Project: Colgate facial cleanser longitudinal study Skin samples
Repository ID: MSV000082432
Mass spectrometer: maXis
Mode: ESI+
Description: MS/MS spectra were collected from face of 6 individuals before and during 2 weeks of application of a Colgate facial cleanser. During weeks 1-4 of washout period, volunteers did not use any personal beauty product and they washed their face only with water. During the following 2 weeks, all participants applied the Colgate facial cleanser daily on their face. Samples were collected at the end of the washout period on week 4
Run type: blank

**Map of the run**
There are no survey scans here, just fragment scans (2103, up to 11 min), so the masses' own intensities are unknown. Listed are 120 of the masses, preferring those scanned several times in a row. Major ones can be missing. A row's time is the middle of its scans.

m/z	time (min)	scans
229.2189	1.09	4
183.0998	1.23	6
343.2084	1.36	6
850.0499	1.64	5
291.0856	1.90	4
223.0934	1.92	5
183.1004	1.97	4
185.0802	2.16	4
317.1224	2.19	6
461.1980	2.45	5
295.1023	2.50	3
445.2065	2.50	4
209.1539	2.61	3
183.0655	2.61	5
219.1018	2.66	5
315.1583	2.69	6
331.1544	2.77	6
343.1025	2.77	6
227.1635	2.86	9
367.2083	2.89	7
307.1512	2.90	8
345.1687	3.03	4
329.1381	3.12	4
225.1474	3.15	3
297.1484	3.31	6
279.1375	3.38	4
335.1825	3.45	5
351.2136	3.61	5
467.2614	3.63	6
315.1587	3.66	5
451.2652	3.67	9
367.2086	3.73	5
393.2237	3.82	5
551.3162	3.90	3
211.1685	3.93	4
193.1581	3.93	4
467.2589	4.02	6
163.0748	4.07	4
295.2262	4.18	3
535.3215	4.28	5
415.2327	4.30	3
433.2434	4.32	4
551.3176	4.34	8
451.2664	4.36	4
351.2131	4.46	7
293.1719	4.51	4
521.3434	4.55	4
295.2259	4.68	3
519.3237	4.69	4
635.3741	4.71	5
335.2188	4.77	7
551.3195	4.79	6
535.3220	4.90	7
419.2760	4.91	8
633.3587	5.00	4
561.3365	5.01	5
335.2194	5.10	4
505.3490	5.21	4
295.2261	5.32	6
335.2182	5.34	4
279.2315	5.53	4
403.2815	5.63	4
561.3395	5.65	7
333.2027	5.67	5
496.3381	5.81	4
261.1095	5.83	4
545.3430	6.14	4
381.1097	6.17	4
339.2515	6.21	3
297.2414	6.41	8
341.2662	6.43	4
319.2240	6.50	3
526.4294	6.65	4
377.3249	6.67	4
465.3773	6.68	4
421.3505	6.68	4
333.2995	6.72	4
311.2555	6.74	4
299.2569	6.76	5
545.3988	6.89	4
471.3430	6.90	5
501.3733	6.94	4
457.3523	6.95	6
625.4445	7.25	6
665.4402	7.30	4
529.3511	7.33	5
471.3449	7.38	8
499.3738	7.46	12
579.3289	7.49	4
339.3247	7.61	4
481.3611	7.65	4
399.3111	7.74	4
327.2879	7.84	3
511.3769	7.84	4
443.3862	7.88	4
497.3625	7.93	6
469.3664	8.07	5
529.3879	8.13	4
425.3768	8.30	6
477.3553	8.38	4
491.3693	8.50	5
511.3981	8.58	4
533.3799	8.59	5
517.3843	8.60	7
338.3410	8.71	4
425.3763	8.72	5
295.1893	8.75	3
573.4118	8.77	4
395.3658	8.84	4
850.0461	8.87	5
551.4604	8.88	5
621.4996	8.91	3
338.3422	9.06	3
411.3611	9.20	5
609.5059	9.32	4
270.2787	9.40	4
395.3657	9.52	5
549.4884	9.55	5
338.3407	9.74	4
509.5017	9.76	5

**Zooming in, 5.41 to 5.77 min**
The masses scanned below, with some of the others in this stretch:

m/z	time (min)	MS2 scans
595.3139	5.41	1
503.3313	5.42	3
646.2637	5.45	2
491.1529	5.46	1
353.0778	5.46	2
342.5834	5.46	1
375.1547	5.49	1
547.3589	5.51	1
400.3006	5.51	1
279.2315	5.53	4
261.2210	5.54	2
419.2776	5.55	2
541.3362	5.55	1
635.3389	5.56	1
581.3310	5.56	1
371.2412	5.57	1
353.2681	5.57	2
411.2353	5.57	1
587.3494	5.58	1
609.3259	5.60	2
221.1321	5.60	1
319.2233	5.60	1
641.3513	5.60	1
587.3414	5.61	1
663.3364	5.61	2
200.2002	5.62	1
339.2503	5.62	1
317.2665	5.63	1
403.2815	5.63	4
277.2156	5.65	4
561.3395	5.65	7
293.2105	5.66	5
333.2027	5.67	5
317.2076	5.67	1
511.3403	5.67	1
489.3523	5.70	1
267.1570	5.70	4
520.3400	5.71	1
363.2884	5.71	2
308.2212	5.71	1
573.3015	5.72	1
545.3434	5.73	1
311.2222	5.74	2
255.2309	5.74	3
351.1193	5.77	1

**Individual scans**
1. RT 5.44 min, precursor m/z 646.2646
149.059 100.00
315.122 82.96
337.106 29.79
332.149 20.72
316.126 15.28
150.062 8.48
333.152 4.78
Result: [2M+NH4]+ of C18H18O5; best candidate, uncertain: Diethylene glycol dibenzoate, O=C(OCCOCCOC(=O)c1ccccc1)c1ccccc1. This ion alone may not settle the call.
Fragment ions:
  149.059: C9H9O2+
  315.122: C18H19O5+
  332.149: C18H22NO5+
  337.106: C20H17O5+

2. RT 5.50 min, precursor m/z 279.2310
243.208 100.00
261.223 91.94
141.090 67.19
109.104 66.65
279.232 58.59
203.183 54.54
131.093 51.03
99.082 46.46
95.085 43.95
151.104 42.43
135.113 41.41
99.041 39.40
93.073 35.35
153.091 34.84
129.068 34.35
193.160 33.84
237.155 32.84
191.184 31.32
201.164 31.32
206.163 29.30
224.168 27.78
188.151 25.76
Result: The ion is C18H31O2+.

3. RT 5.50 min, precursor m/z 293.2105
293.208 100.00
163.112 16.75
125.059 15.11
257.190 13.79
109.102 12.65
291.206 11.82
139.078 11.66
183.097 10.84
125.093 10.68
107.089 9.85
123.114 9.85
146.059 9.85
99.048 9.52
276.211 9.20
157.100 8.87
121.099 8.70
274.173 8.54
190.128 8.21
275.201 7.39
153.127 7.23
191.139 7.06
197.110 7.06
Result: Candidate ion formulas, none certain: C18H29O3+ 0.64. Assuming C18H29O3+: peaks explained: 275.201 C18H27O2+, 257.190 C18H25O+, 163.112 C11H15O+, 157.100 C12H13+, 153.127 C10H17O+, 125.059 C7H9O2+, 109.102 C8H13+. Losses from the precursor: H2O to 275.201, 2 H2O to 257.190.

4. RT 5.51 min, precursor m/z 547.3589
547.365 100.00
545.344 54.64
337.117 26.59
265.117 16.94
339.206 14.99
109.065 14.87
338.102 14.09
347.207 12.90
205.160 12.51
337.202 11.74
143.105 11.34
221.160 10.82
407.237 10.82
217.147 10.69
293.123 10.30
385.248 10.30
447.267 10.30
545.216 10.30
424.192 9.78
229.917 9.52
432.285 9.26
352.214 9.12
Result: Not annotated.

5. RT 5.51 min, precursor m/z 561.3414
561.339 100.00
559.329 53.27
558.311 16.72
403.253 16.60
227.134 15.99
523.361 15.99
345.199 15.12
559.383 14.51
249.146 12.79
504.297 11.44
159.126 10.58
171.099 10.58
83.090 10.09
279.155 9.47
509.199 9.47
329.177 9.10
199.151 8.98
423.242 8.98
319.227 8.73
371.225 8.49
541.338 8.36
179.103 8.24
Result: Losses from the precursor: HF to 541.338.

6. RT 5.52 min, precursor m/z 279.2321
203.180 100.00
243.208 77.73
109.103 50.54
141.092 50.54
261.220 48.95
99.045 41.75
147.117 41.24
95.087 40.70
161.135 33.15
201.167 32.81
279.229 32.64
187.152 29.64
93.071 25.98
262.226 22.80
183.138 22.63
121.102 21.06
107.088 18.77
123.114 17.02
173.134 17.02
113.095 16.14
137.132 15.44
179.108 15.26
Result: The ion is C18H31O2+. This scan alone may not settle the call.

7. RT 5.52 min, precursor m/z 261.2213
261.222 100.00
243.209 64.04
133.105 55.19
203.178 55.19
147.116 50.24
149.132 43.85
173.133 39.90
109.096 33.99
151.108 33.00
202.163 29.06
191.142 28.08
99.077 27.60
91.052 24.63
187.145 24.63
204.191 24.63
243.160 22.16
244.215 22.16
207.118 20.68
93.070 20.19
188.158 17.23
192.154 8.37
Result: The ion is C18H29O+.

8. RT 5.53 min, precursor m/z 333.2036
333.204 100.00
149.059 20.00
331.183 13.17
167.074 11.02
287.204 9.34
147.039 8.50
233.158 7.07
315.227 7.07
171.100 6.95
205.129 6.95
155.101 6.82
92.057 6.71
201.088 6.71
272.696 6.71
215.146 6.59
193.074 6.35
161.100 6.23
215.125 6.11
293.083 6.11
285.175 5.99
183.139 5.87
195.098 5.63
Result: Tentative composition C20H29O4+. This scan alone may not settle the call.

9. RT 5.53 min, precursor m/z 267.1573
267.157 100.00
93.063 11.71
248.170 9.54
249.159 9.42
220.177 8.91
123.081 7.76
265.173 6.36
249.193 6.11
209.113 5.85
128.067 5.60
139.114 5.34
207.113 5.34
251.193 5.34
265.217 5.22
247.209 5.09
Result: Tentative composition C15H23O4+. This scan alone may not settle the call.

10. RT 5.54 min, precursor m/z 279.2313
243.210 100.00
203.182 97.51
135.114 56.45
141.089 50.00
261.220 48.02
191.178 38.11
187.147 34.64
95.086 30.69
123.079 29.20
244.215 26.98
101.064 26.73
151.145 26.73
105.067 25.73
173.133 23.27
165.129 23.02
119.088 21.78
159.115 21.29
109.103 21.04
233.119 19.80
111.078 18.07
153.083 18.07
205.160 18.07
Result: The ion is C18H31O2+. Much of the strong signal is not assigned to this ion.

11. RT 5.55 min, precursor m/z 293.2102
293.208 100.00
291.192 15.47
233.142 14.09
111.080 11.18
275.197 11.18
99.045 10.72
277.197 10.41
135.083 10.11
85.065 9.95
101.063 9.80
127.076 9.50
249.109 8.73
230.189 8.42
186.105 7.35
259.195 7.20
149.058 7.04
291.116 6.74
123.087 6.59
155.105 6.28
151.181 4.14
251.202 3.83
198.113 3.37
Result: The ion is C18H29O3+. This scan alone may not settle the call.

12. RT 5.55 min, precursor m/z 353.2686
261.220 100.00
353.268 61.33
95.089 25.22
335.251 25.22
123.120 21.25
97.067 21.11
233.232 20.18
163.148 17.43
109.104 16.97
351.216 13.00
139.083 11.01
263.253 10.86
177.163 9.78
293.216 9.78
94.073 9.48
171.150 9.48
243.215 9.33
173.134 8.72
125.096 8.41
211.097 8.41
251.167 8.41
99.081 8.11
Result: Tentatively the lipid MG 18:3 (C21H36O4, [M+H]+).

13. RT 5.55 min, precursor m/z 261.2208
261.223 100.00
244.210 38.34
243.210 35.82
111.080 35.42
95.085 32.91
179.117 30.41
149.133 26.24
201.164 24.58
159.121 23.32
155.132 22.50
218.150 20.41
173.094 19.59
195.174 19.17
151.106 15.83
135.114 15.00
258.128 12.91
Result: The ion is C18H29O+. May be an in-source fragment.

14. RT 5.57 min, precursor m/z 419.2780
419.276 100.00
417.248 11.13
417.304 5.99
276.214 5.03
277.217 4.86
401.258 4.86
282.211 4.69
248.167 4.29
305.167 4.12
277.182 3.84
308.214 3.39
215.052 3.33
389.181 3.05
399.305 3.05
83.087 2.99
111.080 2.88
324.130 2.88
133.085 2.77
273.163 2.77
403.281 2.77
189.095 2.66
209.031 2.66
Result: Tentative composition C25H39O5+. This scan alone may not settle the call.

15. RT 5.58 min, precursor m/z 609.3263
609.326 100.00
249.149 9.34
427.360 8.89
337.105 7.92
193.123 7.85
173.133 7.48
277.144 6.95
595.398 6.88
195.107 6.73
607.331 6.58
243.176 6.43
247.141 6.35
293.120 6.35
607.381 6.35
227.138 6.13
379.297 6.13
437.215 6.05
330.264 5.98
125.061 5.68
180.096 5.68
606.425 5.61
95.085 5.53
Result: Tentative composition C30H50NaO11+. This ion alone may not settle the call.

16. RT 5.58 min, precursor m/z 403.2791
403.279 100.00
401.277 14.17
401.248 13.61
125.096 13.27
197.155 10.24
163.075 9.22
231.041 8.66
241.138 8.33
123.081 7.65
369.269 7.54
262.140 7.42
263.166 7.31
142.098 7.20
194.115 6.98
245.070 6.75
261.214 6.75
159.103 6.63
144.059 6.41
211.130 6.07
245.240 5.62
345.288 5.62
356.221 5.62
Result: No annotation.

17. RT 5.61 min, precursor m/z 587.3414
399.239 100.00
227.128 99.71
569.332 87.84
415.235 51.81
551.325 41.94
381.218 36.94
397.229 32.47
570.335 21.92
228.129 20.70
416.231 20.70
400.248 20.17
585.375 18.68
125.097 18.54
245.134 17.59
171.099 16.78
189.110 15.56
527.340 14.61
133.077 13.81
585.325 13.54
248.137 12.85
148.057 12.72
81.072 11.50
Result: Tentative composition C30H51O11+.
Fragment ions:
  125.097: C8H13O+
  189.110: C9H17O4+
  227.128: C12H19O4+
  245.134: C19H17+
  399.239: C21H35O7+ (C9H16O4 lost)
  415.235: C21H35O8+ (C9H16O3 lost)
  551.325: C30H47O9+ (2 H2O lost)
  569.332: C30H49O10+ (H2O lost)

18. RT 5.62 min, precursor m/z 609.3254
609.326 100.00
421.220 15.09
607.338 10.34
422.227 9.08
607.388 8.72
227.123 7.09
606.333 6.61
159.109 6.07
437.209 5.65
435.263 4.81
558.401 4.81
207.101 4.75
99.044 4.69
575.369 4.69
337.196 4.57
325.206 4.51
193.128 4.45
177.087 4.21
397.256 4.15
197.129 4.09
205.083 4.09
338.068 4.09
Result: Tentative composition C30H50NaO11+. This ion alone may not settle the call.

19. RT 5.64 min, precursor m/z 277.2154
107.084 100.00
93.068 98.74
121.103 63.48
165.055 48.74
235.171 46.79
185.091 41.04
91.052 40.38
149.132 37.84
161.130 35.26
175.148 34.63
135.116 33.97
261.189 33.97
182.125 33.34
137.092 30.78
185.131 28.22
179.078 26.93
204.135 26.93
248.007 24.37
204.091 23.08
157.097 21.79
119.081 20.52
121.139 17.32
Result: Fragments with one fitting formula: 149.132 C11H17+.

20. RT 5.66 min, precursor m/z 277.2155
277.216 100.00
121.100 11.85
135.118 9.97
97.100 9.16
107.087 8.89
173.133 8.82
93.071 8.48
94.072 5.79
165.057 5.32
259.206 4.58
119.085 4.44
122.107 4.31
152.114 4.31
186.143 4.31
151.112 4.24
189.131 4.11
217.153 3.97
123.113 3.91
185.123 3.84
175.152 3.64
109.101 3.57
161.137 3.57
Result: The ion is C18H29O2+.

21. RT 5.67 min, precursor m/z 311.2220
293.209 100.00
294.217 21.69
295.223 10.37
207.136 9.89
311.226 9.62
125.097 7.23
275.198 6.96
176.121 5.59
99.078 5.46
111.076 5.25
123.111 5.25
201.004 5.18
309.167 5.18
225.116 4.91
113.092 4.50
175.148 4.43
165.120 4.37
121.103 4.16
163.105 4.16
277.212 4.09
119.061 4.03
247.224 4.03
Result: C18H31O4+; most likely C18H30O4 as [M+H]+. No structure assigned.
Fragment ions:
  125.097: C8H13O+ (C10H18O3 lost)
  175.148: C13H19+ (C5H12O4 lost)
  207.136: C13H19O2+ (C5H12O2 lost)
  275.198: C18H27O2+ (2 H2O lost)
  293.209: C18H29O3+ (H2O lost)

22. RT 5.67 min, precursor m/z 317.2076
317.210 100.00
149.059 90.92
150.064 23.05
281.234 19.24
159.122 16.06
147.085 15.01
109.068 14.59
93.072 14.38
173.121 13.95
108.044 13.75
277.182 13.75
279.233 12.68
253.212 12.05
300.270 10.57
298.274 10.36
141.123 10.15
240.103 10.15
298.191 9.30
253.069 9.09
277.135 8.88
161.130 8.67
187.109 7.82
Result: Tentative composition C18H30NaO3+. This ion alone may not settle the call.

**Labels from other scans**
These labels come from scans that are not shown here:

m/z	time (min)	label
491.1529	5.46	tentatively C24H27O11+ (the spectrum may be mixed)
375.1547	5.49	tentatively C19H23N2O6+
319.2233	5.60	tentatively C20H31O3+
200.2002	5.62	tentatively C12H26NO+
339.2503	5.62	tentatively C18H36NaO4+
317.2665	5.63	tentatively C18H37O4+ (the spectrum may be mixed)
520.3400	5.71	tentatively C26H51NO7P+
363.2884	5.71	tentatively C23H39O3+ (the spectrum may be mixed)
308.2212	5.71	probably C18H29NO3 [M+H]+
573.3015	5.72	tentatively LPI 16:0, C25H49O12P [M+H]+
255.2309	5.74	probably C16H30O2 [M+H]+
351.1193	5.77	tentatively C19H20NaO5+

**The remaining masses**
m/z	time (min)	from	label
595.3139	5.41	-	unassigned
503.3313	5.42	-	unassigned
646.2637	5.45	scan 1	tentatively Diethylene glycol dibenzoate, C18H18O5 [2M+NH4]+, usually a lab contaminant
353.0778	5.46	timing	probably [M+K]+ of the molecule that gives 646.2637 (tentatively Diethylene glycol dibenzoate), usually a lab contaminant
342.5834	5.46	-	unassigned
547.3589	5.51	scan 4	unassigned
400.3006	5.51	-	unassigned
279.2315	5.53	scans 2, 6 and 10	probably C18H31O2+
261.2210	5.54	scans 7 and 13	probably C18H29O+
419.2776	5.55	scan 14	tentatively C25H39O5+
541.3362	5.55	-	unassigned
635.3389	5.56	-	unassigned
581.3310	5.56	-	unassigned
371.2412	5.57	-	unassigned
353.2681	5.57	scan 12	tentatively MG 18:3, C21H36O4 [M+H]+
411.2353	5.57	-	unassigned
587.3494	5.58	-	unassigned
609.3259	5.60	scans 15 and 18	tentatively C30H50NaO11+
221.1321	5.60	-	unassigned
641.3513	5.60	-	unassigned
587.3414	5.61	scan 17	tentatively C30H51O11+
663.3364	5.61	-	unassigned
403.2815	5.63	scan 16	unassigned
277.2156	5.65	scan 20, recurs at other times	probably C18H29O2+ (perhaps background, or a peak's tail)
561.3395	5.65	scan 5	unassigned
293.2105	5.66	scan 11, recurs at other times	probably C18H29O3+ (perhaps background, or a peak's tail)
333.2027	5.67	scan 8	tentatively C20H29O4+
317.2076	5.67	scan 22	tentatively C18H30NaO3+
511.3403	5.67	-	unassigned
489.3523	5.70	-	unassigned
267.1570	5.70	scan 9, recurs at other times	tentatively C15H23O4+ (perhaps background, or a peak's tail)
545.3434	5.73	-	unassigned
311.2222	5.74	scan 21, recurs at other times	probably C18H30O4 [M+H]+ (perhaps background, or a peak's tail)

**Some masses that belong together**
- At 5.45 min, 2 masses probably come from one molecule, tentatively Diethylene glycol dibenzoate (C18H18O5), usually a lab contaminant: 646.2637 [2M+NH4]+ and 353.0778 [M+K]+.